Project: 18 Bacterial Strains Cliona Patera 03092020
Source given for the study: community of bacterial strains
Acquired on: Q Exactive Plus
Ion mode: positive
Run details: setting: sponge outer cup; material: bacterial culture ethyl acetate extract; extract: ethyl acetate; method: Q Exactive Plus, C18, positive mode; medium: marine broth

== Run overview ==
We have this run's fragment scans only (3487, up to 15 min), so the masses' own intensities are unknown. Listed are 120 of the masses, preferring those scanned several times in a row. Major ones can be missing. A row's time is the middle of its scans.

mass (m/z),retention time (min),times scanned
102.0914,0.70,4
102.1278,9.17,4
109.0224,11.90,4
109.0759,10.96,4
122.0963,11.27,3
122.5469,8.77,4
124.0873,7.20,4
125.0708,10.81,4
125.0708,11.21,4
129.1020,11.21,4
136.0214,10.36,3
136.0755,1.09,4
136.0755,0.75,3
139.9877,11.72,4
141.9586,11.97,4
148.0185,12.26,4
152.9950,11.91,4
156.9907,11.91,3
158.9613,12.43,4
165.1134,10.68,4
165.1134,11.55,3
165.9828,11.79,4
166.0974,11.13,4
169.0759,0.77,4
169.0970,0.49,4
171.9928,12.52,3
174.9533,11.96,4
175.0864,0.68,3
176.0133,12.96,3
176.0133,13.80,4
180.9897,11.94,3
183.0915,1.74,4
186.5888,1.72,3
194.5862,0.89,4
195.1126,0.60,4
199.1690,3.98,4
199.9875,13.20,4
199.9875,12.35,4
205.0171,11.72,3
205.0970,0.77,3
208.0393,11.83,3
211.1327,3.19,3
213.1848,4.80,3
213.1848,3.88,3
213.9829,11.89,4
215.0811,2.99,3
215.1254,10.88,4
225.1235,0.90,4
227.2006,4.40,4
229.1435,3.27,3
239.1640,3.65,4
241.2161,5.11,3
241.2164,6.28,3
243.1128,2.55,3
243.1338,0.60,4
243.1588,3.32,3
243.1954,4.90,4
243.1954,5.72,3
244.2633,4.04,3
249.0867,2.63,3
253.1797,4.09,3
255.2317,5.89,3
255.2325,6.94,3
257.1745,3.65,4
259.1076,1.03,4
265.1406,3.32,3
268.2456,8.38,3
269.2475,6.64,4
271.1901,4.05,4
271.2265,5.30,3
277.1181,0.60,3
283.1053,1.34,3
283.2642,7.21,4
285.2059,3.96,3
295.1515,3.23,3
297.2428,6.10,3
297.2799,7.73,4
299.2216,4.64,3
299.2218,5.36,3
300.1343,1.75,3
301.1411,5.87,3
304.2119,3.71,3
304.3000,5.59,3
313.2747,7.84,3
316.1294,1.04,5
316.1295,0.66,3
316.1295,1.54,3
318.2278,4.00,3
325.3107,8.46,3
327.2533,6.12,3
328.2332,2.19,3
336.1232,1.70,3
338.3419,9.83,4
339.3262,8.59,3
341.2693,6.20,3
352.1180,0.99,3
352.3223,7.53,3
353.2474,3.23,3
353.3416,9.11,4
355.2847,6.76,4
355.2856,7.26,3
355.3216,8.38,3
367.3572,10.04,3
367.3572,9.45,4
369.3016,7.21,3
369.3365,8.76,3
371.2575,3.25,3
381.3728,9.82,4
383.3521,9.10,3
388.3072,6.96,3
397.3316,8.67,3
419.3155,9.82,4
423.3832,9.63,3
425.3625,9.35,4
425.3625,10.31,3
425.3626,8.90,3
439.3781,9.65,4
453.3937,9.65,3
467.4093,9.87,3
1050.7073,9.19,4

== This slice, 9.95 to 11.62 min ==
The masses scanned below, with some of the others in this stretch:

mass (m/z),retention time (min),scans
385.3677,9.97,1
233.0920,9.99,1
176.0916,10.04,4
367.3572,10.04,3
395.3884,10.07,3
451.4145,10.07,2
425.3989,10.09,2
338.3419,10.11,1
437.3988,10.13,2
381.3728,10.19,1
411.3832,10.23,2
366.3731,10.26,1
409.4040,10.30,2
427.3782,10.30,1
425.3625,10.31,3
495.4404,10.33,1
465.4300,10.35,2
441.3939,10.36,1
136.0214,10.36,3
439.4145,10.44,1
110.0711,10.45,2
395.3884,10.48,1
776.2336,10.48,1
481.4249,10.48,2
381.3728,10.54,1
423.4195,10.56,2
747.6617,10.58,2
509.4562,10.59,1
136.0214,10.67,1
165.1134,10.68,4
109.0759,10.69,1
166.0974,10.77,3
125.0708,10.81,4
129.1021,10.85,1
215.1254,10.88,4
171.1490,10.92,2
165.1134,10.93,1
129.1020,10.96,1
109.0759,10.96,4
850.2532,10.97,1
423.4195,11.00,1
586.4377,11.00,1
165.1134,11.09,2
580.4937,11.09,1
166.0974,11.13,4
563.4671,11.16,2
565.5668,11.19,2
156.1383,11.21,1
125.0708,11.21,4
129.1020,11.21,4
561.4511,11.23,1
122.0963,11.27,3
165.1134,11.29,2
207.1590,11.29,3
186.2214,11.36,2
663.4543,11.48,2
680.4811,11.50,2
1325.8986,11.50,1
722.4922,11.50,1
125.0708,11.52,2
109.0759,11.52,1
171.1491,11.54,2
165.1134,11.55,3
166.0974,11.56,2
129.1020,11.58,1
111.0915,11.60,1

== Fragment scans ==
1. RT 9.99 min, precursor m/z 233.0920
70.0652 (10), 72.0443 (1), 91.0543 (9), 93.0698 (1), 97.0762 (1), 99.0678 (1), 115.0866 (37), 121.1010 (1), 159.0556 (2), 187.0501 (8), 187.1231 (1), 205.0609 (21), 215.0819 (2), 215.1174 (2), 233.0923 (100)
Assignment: The ion is C12H13N2O3+. Estimated probability 1.00. Likely class: Diazanaphthalenes.
Annotated peaks:
  233.0923: C12H13N2O3+ (precursor)
  215.0819: C12H11N2O2+
  205.0609: C10H9N2O3+
  187.0501: C10H7N2O2+
  159.0556: C9H7N2O+
  91.0543: C7H7+
  70.0652: C4H8N+

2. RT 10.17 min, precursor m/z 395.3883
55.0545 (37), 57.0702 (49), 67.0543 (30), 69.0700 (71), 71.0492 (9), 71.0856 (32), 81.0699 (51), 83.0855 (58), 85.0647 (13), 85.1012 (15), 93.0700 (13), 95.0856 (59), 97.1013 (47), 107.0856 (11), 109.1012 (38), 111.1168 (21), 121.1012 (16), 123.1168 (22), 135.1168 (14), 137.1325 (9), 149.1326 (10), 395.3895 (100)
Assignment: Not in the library, but it fragments like FA 22:1 offset by +56.0626 = +C4H8. (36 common, 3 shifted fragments) That gives C26H50O2 ([M+H]+). Suggests C4H8 more (longer chain).
Annotated peaks:
  395.3895: C26H51O2+ (precursor)
  149.1326: C11H17+
  137.1325: C10H17+
  135.1168: C10H15+
  123.1168: C9H15+
  121.1012: C9H13+
  111.1168: C8H15+
  109.1012: C8H13+
  107.0856: C8H11+
  97.1013: C7H13+
  95.0856: C7H11+
  93.0700: C7H9+
  85.1012: C6H13+
  85.0647: C5H9O+
  83.0855: C6H11+
  81.0699: C6H9+
  71.0856: C5H11+
  71.0492: C4H7O+
  69.0700: C5H9+
  67.0543: C5H7+
  57.0702: C4H9+
  55.0545: C4H7+

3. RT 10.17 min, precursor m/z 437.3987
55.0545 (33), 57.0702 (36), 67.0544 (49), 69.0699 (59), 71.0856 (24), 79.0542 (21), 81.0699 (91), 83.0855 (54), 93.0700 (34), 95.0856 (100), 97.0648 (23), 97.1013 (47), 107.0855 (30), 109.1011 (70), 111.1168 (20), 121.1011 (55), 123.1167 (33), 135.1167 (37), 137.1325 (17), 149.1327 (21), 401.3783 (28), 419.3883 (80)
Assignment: The ion is C28H53O3+. Estimated probability 0.97.
Annotated peaks:
  419.3883: C28H51O2+
  401.3783: C28H49O+
  149.1327: C11H17+
  137.1325: C10H17+
  135.1167: C10H15+
  123.1167: C9H15+
  121.1011: C9H13+
  111.1168: C8H15+
  109.1011: C8H13+
  107.0855: C8H11+
  97.1013: C7H13+
  97.0648: C6H9O+
  95.0856: C7H11+
  93.0700: C7H9+
  83.0855: C6H11+
  81.0699: C6H9+
  79.0542: C6H7+
  71.0856: C5H11+
  69.0699: C5H9+
  67.0544: C5H7+
  57.0702: C4H9+
  55.0545: C4H7+

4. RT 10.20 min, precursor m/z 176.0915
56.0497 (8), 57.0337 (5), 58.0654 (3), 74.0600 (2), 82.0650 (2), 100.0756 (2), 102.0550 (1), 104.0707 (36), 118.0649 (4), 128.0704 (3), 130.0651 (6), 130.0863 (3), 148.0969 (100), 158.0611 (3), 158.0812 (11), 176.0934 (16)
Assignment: Ion C7H14NO4+, likely [M+H]+ of C7H13NO4; structure open. Estimated probability 0.80. Likely class: Carboxylic acids and derivatives.
Candidates for C7H13NO4 [M+H]+, with the chance of each:
  O=C1OCCC1NCC(O)CO (in silico): 0.06
  O=C1OCCC1NC(CO)CO (in silico): 0.05
  5,5-bis(hydroxymethyl)-3-methylmorpholin-2-one, CC1NC(CO)(CO)COC1=O: 0.04
  other: 0.85
Annotated peaks:
  176.0934: C7H14NO4+ (precursor)
  158.0812: C7H12NO3+
  148.0969: C6H14NO3+
  104.0707: C4H10NO2+
  57.0337: C3H5O+
  56.0497: C3H6N+

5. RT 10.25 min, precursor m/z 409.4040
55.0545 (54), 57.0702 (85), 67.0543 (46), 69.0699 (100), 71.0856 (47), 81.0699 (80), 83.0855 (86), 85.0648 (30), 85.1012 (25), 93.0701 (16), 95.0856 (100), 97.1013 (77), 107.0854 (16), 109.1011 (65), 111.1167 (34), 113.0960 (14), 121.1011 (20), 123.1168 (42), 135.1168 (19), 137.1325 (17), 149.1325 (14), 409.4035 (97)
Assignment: Ion C27H53O2+, likely [M+H]+ of C27H52O2; structure open. Estimated probability 0.87.
Annotated peaks:
  409.4035: C27H53O2+ (precursor)
  149.1325: C11H17+
  137.1325: C10H17+
  135.1168: C10H15+
  123.1168: C9H15+
  121.1011: C9H13+
  113.0960: C7H13O+
  111.1167: C8H15+
  109.1011: C8H13+
  107.0854: C8H11+
  97.1013: C7H13+
  95.0856: C7H11+
  93.0701: C7H9+
  85.1012: C6H13+
  85.0648: C5H9O+
  83.0855: C6H11+
  81.0699: C6H9+
  71.0856: C5H11+
  69.0699: C5H9+
  67.0543: C5H7+
  57.0702: C4H9+
  55.0545: C4H7+

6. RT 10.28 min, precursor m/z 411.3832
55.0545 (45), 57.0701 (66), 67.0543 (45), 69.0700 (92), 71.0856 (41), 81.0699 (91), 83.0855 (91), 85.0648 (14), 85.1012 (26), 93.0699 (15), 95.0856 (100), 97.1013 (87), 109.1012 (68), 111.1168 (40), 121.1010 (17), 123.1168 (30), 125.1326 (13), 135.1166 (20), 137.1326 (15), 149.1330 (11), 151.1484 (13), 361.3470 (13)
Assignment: The ion is C26H51O3+. Estimated probability 0.99.
Annotated peaks:
  361.3470: C25H45O+
  151.1484: C11H19+
  149.1330: C11H17+
  137.1326: C10H17+
  135.1166: C10H15+
  125.1326: C9H17+
  123.1168: C9H15+
  121.1010: C9H13+
  111.1168: C8H15+
  109.1012: C8H13+
  97.1013: C7H13+
  95.0856: C7H11+
  93.0699: C7H9+
  85.1012: C6H13+
  85.0648: C5H9O+
  83.0855: C6H11+
  81.0699: C6H9+
  71.0856: C5H11+
  69.0700: C5H9+
  67.0543: C5H7+
  57.0701: C4H9+
  55.0545: C4H7+

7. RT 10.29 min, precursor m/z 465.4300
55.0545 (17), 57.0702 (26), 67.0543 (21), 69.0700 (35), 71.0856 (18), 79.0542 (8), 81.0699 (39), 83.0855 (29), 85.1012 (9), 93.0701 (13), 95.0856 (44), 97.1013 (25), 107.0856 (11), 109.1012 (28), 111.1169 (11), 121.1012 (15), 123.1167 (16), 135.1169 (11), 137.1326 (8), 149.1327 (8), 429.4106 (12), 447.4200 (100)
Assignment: The ion is C30H57O3+. Estimated probability 0.97. Likely class: Fatty Acyls.
Annotated peaks:
  447.4200: C30H55O2+
  429.4106: C30H53O+
  149.1327: C11H17+
  137.1326: C10H17+
  135.1169: C10H15+
  123.1167: C9H15+
  121.1012: C9H13+
  111.1169: C8H15+
  109.1012: C8H13+
  107.0856: C8H11+
  97.1013: C7H13+
  95.0856: C7H11+
  93.0701: C7H9+
  85.1012: C6H13+
  83.0855: C6H11+
  81.0699: C6H9+
  79.0542: C6H7+
  71.0856: C5H11+
  69.0700: C5H9+
  67.0543: C5H7+
  57.0702: C4H9+
  55.0545: C4H7+

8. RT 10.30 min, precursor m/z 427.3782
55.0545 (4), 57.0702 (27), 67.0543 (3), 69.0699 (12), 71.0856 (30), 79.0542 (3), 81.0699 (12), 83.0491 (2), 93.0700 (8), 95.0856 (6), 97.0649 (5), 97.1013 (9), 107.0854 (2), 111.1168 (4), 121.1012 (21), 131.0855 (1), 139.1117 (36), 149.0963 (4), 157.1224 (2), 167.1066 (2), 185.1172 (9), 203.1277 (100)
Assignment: Ion C26H51O4+, likely [M+H]+ of C26H50O4; structure open. Estimated probability 0.98. Likely class: Fatty Acyls.
Candidates for C26H50O4 [M+H]+, with the chance of each:
  bis (2ethylhexyl) sebacate, CCCCC(CC)COC(=O)CCCCCCCCC(=O)OCC(CC)CCCC: 0.11
  Dioctyl sebacate, CCCCCCCCOC(=O)CCCCCCCCC(=O)OCCCCCCCC: 0.08
  other: 0.81
Annotated peaks:
  203.1277: C10H19O4+
  185.1172: C10H17O3+
  139.1117: C9H15O+
  121.1012: C9H13+
  97.1013: C7H13+
  97.0649: C6H9O+
  95.0856: C7H11+
  93.0700: C7H9+
  81.0699: C6H9+
  71.0856: C5H11+
  69.0699: C5H9+
  57.0702: C4H9+
  55.0545: C4H7+

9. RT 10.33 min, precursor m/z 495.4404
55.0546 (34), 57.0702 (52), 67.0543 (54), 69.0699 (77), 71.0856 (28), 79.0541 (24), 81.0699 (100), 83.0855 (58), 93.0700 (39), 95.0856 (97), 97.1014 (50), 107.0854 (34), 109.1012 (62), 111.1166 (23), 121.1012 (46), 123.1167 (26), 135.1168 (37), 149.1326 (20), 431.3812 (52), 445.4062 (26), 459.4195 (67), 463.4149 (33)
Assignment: The ion is C31H59O4+. Estimated probability 1.00.
Annotated peaks:
  463.4149: C30H55O3+
  459.4195: C31H55O2+
  149.1326: C11H17+
  135.1168: C10H15+
  123.1167: C9H15+
  121.1012: C9H13+
  111.1166: C8H15+
  109.1012: C8H13+
  107.0854: C8H11+
  97.1014: C7H13+
  95.0856: C7H11+
  93.0700: C7H9+
  83.0855: C6H11+
  81.0699: C6H9+
  79.0541: C6H7+
  71.0856: C5H11+
  69.0699: C5H9+
  67.0543: C5H7+
  57.0702: C4H9+
  55.0546: C4H7+

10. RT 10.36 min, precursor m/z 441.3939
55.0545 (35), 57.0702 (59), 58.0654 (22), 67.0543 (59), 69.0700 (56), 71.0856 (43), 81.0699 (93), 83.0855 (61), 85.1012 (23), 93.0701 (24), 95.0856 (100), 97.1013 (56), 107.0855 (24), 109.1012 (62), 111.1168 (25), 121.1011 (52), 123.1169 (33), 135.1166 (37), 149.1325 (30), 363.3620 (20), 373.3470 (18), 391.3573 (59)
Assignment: Ion C27H53O4+, likely [M+H]+ of C27H52O4; structure open. Estimated probability 0.97. Likely class: Fatty Acyls.
Annotated peaks:
  391.3573: C26H47O2+
  373.3470: C26H45O+
  363.3620: C25H47O+
  149.1325: C11H17+
  135.1166: C10H15+
  123.1169: C9H15+
  121.1011: C9H13+
  111.1168: C8H15+
  109.1012: C8H13+
  107.0855: C8H11+
  97.1013: C7H13+
  95.0856: C7H11+
  93.0701: C7H9+
  85.1012: C6H13+
  83.0855: C6H11+
  81.0699: C6H9+
  71.0856: C5H11+
  69.0700: C5H9+
  67.0543: C5H7+
  57.0702: C4H9+
  55.0545: C4H7+

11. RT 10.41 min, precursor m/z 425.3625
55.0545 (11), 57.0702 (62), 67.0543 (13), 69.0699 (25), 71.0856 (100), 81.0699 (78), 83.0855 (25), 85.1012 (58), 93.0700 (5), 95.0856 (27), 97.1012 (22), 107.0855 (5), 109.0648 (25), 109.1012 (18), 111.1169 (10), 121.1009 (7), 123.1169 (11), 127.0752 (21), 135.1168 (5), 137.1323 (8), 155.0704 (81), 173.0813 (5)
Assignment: Ion C26H49O4+, likely [M+H]+ of C26H48O4; structure open. Estimated probability 0.95.
Candidates for C26H48O4 [M+H]+, with the chance of each:
  DINCH, CC(C)CCCCCCOC(=O)C1CCCCC1C(=O)OCCCCCCC(C)C: 0.22
  CC(C)CCCCCCCCCCCCCCCOC(=O)C1CCCCC1C(=O)O: 0.10
  other: 0.68
Annotated peaks:
  173.0813: C8H13O4+
  155.0704: C8H11O3+
  137.1323: C10H17+
  135.1168: C10H15+
  127.0752: C7H11O2+
  123.1169: C9H15+
  121.1009: C9H13+
  111.1169: C8H15+
  109.1012: C8H13+
  109.0648: C7H9O+
  107.0855: C8H11+
  97.1012: C7H13+
  95.0856: C7H11+
  93.0700: C7H9+
  85.1012: C6H13+
  83.0855: C6H11+
  81.0699: C6H9+
  71.0856: C5H11+
  69.0699: C5H9+
  67.0543: C5H7+
  57.0702: C4H9+
  55.0545: C4H7+

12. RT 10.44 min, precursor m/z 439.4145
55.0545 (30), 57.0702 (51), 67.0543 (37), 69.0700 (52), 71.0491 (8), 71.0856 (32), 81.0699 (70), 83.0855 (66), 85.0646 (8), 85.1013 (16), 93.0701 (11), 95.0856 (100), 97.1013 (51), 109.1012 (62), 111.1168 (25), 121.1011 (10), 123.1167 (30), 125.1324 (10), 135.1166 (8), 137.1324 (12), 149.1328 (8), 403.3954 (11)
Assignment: The ion is C28H55O3+. Estimated probability 1.00.
Annotated peaks:
  149.1328: C11H17+
  137.1324: C10H17+
  135.1166: C10H15+
  125.1324: C9H17+
  123.1167: C9H15+
  121.1011: C9H13+
  111.1168: C8H15+
  109.1012: C8H13+
  97.1013: C7H13+
  95.0856: C7H11+
  93.0701: C7H9+
  85.1013: C6H13+
  85.0646: C5H9O+
  83.0855: C6H11+
  81.0699: C6H9+
  71.0856: C5H11+
  71.0491: C4H7O+
  69.0700: C5H9+
  67.0543: C5H7+
  57.0702: C4H9+
  55.0545: C4H7+

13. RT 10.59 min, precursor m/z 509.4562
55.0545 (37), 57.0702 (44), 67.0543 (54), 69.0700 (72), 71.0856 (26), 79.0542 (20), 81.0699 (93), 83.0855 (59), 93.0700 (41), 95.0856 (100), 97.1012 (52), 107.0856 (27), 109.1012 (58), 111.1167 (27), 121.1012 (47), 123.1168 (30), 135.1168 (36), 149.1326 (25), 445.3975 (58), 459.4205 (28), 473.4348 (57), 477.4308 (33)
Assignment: The ion is C32H61O4+. Estimated probability 0.98. Likely class: Fatty Acyls.
Annotated peaks:
  477.4308: C31H57O3+
  473.4348: C32H57O2+
  459.4205: C31H55O2+
  149.1326: C11H17+
  135.1168: C10H15+
  123.1168: C9H15+
  121.1012: C9H13+
  111.1167: C8H15+
  109.1012: C8H13+
  107.0856: C8H11+
  97.1012: C7H13+
  95.0856: C7H11+
  93.0700: C7H9+
  83.0855: C6H11+
  81.0699: C6H9+
  79.0542: C6H7+
  71.0856: C5H11+
  69.0700: C5H9+
  67.0543: C5H7+
  57.0702: C4H9+
  55.0545: C4H7+

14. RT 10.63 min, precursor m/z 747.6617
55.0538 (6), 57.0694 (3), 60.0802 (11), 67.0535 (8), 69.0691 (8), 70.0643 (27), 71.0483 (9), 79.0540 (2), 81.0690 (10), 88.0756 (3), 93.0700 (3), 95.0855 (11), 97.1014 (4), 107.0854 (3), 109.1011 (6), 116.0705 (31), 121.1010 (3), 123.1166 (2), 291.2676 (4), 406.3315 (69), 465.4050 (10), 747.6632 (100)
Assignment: Small ions: 116.0705 C5H10NO2+, 109.1011 C8H13+, 97.1014 C7H13+, 95.0855 C7H11+, 93.0700 C7H9+, 60.0802 C3H10N+, 55.0538 C4H7+.

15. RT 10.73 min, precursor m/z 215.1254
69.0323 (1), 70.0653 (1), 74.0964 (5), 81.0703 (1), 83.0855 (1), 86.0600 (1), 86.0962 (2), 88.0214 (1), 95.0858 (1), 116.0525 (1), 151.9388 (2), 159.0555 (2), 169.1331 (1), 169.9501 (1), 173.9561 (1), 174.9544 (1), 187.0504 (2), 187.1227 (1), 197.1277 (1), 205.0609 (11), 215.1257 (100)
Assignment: Small ions: 86.0962 C5H12N+, 74.0964 C4H12N+, 70.0653 C4H8N+.

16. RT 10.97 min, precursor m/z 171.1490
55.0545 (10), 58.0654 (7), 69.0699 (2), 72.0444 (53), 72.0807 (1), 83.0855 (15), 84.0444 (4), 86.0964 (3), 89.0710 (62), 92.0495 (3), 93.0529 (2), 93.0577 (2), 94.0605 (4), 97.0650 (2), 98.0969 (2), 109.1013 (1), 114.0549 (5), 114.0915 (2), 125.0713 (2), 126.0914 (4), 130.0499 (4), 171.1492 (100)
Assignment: Ion C9H19N2O+, likely [M+H]+ of C9H18N2O; structure open. Estimated probability 0.92.
Candidates for C9H18N2O [M+H]+, with the chance of each:
  3-Cyclohexyl-1,1-dimethylurea, CN(C)C(=O)NC1CCCCC1: 0.37
  other: 0.63
Annotated peaks:
  171.1492: C9H19N2O+ (precursor)
  126.0914: C7H12NO+
  92.0495: C6H6N+
  89.0710: C3H9N2O+
  86.0964: C5H12N+
  84.0444: C4H6NO+
  83.0855: C6H11+
  72.0444: C3H6NO+
  58.0654: C3H8N+
  55.0545: C4H7+

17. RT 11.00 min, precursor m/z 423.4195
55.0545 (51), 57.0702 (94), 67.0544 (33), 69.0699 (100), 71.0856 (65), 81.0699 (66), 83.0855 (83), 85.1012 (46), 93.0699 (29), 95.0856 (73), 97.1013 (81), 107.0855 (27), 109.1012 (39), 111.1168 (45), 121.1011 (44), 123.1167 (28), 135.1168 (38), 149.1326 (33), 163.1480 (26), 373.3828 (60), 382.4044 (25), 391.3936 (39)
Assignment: The ion is C28H55O2+. Estimated probability 0.93. Likely class: Fatty Acyls.
Annotated peaks:
  391.3936: C27H51O+
  373.3828: C27H49+
  163.1480: C12H19+
  149.1326: C11H17+
  135.1168: C10H15+
  123.1167: C9H15+
  121.1011: C9H13+
  111.1168: C8H15+
  109.1012: C8H13+
  107.0855: C8H11+
  97.1013: C7H13+
  95.0856: C7H11+
  93.0699: C7H9+
  85.1012: C6H13+
  83.0855: C6H11+
  81.0699: C6H9+
  71.0856: C5H11+
  69.0699: C5H9+
  67.0544: C5H7+
  57.0702: C4H9+
  55.0545: C4H7+

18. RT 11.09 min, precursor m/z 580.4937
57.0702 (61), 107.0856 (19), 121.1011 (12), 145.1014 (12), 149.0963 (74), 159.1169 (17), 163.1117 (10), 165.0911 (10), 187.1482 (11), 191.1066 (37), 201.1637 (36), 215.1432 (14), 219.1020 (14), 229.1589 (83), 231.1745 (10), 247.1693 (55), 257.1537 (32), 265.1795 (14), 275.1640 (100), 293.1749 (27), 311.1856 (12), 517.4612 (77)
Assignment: Ion C35H66NO5+, likely [M+NH4]+ of C35H62O5; structure open. Estimated probability 0.97.
Annotated peaks:
  517.4612: C34H61O3+
  311.1856: C17H27O5+
  293.1749: C17H25O4+
  275.1640: C17H23O3+
  265.1795: C16H25O3+
  257.1537: C17H21O2+
  247.1693: C16H23O2+
  231.1745: C16H23O+
  229.1589: C16H21O+
  219.1020: C13H15O3+
  215.1432: C15H19O+
  201.1637: C15H21+
  191.1066: C12H15O2+
  187.1482: C14H19+
  165.0911: C10H13O2+
  163.1117: C11H15O+
  159.1169: C12H15+
  149.0963: C10H13O+
  145.1014: C11H13+
  121.1011: C9H13+
  107.0856: C8H11+
  57.0702: C4H9+

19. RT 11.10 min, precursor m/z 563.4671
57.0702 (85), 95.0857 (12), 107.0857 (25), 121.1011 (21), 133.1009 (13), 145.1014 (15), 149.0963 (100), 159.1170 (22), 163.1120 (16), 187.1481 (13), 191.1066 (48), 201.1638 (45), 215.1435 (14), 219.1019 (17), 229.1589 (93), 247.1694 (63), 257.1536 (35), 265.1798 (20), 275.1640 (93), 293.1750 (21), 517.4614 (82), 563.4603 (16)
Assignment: The ion is C35H63O5+. Estimated probability 0.93.
Annotated peaks:
  563.4603: C35H63O5+ (precursor)
  517.4614: C34H61O3+
  293.1750: C17H25O4+
  275.1640: C17H23O3+
  265.1798: C16H25O3+
  257.1536: C17H21O2+
  247.1694: C16H23O2+
  229.1589: C16H21O+
  219.1019: C13H15O3+
  215.1435: C15H19O+
  201.1638: C15H21+
  191.1066: C12H15O2+
  187.1481: C14H19+
  163.1120: C11H15O+
  159.1170: C12H15+
  149.0963: C10H13O+
  145.1014: C11H13+
  133.1009: C10H13+
  121.1011: C9H13+
  107.0857: C8H11+
  95.0857: C7H11+
  57.0702: C4H9+

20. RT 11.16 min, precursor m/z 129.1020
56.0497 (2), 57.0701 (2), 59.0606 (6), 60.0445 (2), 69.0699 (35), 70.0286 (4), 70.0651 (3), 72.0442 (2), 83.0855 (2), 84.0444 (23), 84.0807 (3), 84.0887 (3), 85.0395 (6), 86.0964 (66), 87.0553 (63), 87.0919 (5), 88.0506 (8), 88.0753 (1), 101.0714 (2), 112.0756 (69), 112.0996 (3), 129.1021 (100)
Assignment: Ion C6H13N2O+, likely [M+H]+ of C6H12N2O; structure open. Estimated probability 0.88.
Candidates for C6H12N2O [M+H]+, with the chance of each:
  pent-1-enylurea, CCCC=CNC(N)=O: 0.15
  piperidine-1-carboxamide, NC(=O)N1CCCCC1: 0.09
  2-imino-4-methylpentanamide, CC(C)CC(=N)C(N)=O: 0.04
  other: 0.72
Annotated peaks:
  129.1021: C6H13N2O+ (precursor)
  112.0756: C6H10NO+
  87.0919: C4H11N2+
  87.0553: C3H7N2O+
  86.0964: C5H12N+
  85.0395: C3H5N2O+
  84.0807: C5H10N+
  84.0444: C4H6NO+
  70.0651: C4H8N+
  70.0286: C3H4NO+
  69.0699: C5H9+
  59.0606: C2H7N2+

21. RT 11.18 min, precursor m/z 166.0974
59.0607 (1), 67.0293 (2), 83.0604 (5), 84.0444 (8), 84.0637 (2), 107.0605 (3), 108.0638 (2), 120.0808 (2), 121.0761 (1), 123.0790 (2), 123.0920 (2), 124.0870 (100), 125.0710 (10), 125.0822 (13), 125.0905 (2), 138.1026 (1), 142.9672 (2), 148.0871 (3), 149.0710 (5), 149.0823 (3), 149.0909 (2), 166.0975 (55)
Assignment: The ion is C8H12N3O+. Estimated probability 0.99.
Annotated peaks:
  166.0975: C8H12N3O+ (precursor)
  149.0710: C8H9N2O+
  125.0710: C6H9N2O+
  124.0870: C6H10N3+
  84.0444: C4H6NO+
  83.0604: C4H7N2+

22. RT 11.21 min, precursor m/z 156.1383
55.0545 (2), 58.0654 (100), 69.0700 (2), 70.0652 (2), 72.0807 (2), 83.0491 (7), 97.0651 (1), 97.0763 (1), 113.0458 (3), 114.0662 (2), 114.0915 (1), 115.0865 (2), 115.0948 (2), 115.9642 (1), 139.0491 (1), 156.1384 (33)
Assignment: Likely Triacetonamine, CC1(C)CC(=O)CC(C)(C)N1 (C9H17NO, [M+H]+). Estimated probability 0.85. Likely class: Piperidines.
Candidates for C9H17NO [M+H]+, with the chance of each:
  Triacetonamine, CC1(C)CC(=O)CC(C)(C)N1: 0.85
  other: 0.15
Annotated peaks:
  156.1384: C9H18NO+ (precursor)
  83.0491: C5H7O+
  58.0654: C3H8N+

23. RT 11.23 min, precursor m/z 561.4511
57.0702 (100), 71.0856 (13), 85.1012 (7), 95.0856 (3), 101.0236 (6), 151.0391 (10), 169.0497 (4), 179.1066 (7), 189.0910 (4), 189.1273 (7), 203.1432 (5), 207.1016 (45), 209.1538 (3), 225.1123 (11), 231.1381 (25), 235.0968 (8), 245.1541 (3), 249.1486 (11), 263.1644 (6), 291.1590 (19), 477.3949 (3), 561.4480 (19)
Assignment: The ion is C35H61O5+. Estimated probability 0.98.
Annotated peaks:
  561.4480: C35H61O5+ (precursor)
  291.1590: C17H23O4+
  263.1644: C16H23O3+
  249.1486: C15H21O3+
  235.0968: C13H15O4+
  231.1381: C15H19O2+
  225.1123: C12H17O4+
  207.1016: C12H15O3+
  203.1432: C14H19O+
  189.1273: C13H17O+
  189.0910: C12H13O2+
  179.1066: C11H15O2+
  151.0391: C8H7O3+
  101.0236: C4H5O3+
  85.1012: C6H13+
  71.0856: C5H11+
  57.0702: C4H9+

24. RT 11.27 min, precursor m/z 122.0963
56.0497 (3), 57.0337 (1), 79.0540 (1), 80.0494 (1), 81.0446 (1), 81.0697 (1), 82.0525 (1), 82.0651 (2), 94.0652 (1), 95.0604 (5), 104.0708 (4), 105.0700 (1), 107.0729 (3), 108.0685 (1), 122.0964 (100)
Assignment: Ion C8H12N+, likely [M+H]+ of C8H11N; structure open. Estimated probability 0.94.
Candidates for C8H11N [M+H]+, with the chance of each:
  2,4,6-Trimethylpyridine, Cc1cc(C)nc(C)c1: 0.19
  5-Ethyl-2-methylpyridine, CCc1ccc(C)nc1: 0.04
  other: 0.77
Annotated peaks:
  122.0964: C8H12N+ (precursor)
  107.0729: C7H9N+•
  105.0700: C8H9+
  94.0652: C6H8N+
  82.0651: C5H8N+
  81.0697: C6H9+
  80.0494: C5H6N+
  79.0540: C6H7+
  56.0497: C3H6N+

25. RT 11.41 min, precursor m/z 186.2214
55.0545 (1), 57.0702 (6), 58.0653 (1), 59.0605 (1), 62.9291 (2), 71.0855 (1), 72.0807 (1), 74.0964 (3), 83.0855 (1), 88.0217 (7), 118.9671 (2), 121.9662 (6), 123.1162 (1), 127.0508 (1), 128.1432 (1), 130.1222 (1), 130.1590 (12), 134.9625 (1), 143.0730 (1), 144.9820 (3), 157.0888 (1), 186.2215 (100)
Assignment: The ion is C12H28N+. Estimated probability 0.94.
Annotated peaks:
  186.2215: C12H28N+ (precursor)
  130.1590: C8H20N+
  128.1432: C8H18N+
  83.0855: C6H11+
  74.0964: C4H12N+
  72.0807: C4H10N+
  71.0855: C5H11+
  58.0653: C3H8N+
  57.0702: C4H9+
  55.0545: C4H7+

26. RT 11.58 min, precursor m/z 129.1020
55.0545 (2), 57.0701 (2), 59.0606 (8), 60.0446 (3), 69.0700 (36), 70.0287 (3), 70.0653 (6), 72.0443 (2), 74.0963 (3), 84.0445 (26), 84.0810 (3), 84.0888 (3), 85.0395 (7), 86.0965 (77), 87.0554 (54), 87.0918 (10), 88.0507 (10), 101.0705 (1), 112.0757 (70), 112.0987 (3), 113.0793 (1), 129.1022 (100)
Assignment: Ion C6H13N2O+, likely [M+H]+ of C6H12N2O; structure open. Estimated probability 0.88.
Candidates for C6H12N2O [M+H]+, with the chance of each:
  pent-1-enylurea, CCCC=CNC(N)=O: 0.15
  piperidine-1-carboxamide, NC(=O)N1CCCCC1: 0.09
  2-imino-4-methylpentanamide, CC(C)CC(=N)C(N)=O: 0.04
  other: 0.72
Annotated peaks:
  129.1022: C6H13N2O+ (precursor)
  112.0757: C6H10NO+
  87.0918: C4H11N2+
  87.0554: C3H7N2O+
  86.0965: C5H12N+
  85.0395: C3H5N2O+
  84.0445: C4H6NO+
  74.0963: C4H12N+
  70.0653: C4H8N+
  70.0287: C3H4NO+
  69.0700: C5H9+
  59.0606: C2H7N2+

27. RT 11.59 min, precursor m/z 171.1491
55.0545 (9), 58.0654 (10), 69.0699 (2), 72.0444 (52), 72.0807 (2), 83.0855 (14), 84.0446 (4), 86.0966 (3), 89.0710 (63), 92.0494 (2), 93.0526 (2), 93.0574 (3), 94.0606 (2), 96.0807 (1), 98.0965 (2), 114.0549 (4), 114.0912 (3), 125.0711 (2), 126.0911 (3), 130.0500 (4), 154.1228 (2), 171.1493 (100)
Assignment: Ion C9H19N2O+, likely [M+H]+ of C9H18N2O; structure open. Estimated probability 0.87.
Candidates for C9H18N2O [M+H]+, with the chance of each:
  3-Cyclohexyl-1,1-dimethylurea, CN(C)C(=O)NC1CCCCC1: 0.27
  other: 0.73
Annotated peaks:
  171.1493: C9H19N2O+ (precursor)
  126.0911: C7H12NO+
  114.0912: C6H12NO+
  89.0710: C3H9N2O+
  86.0966: C5H12N+
  84.0446: C4H6NO+
  83.0855: C6H11+
  72.0444: C3H6NO+
  58.0654: C3H8N+
  55.0545: C4H7+

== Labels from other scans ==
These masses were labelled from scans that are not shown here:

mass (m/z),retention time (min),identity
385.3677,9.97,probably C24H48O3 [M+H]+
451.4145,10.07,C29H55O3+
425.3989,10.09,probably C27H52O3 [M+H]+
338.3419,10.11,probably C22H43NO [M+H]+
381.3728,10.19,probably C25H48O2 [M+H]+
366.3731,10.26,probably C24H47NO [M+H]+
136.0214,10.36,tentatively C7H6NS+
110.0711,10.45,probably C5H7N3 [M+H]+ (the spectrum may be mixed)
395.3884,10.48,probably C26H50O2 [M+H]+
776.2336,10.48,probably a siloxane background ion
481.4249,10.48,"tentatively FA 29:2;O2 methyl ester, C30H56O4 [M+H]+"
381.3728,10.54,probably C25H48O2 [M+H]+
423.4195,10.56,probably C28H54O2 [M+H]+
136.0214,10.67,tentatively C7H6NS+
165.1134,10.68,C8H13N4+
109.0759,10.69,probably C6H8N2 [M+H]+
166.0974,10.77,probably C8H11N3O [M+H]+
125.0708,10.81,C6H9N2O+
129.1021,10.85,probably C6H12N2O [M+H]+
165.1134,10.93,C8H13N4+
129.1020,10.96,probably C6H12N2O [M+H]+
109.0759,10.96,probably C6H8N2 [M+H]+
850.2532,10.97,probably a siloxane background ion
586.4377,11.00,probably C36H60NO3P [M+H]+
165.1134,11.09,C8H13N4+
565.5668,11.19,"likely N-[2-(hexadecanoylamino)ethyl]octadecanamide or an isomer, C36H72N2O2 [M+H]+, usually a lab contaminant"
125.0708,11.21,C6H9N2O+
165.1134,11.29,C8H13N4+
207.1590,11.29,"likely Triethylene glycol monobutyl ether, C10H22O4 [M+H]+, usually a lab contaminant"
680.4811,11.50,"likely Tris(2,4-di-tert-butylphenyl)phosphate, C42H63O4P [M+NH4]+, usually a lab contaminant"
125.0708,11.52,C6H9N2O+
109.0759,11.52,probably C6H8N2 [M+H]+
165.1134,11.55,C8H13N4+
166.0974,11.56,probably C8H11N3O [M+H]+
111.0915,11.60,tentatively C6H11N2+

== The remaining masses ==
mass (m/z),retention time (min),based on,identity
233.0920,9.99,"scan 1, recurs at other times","C12H13N2O3+ (perhaps background, or a peak's tail)"
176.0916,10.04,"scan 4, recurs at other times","probably C7H13NO4 [M+H]+ (perhaps background, or a peak's tail)"
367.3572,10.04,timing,probably [M+H-H2O]+ of the molecule that gives 385.3677 (C24H48O3)
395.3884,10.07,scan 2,probably C26H50O2 [M+H]+
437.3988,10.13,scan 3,C28H53O3+
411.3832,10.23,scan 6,C26H51O3+
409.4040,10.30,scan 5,probably C27H52O2 [M+H]+
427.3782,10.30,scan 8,probably C26H50O4 [M+H]+
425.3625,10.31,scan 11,probably C26H48O4 [M+H]+
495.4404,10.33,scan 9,C31H59O4+
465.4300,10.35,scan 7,C30H57O3+
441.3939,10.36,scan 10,probably C27H52O4 [M+H]+
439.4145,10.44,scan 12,C28H55O3+
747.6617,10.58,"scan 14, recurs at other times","unknown (perhaps background, or a peak's tail)"
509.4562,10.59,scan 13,C32H61O4+
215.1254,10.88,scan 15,unknown
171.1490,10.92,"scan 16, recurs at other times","probably C9H18N2O [M+H]+ (perhaps background, or a peak's tail)"
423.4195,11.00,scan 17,C28H55O2+
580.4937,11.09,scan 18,probably C35H62O5 [M+NH4]+
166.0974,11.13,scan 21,C8H12N3O+
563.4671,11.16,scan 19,C35H63O5+
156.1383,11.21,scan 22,"likely Triacetonamine, C9H17NO [M+H]+, usually a lab contaminant"
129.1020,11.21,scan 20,probably C6H12N2O [M+H]+
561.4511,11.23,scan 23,C35H61O5+
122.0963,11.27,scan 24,probably C8H11N [M+H]+
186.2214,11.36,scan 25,C12H28N+
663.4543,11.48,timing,"probably [M+H]+ of the molecule that gives 680.4811 (likely Tris(2,4-di-tert-butylphenyl)phosphate), usually a lab contaminant"
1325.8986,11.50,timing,"probably [2M+H]+ of the molecule that gives 680.4811 (likely Tris(2,4-di-tert-butylphenyl)phosphate), usually a lab contaminant"
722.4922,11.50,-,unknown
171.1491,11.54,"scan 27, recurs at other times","probably C9H18N2O [M+H]+ (perhaps background, or a peak's tail)"
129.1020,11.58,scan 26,probably C6H12N2O [M+H]+

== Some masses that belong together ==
- At 9.97 min, 2 masses probably come from one molecule, C24H48O3: 385.3677 [M+H]+ and 367.3572 [M+H-H2O]+.
- At 11.50 min, 3 masses probably come from one molecule, likely Tris(2,4-di-tert-butylphenyl)phosphate (C42H63O4P), usually a lab contaminant: 680.4811 [M+NH4]+, 663.4543 [M+H]+ and 1325.8986 [2M+H]+.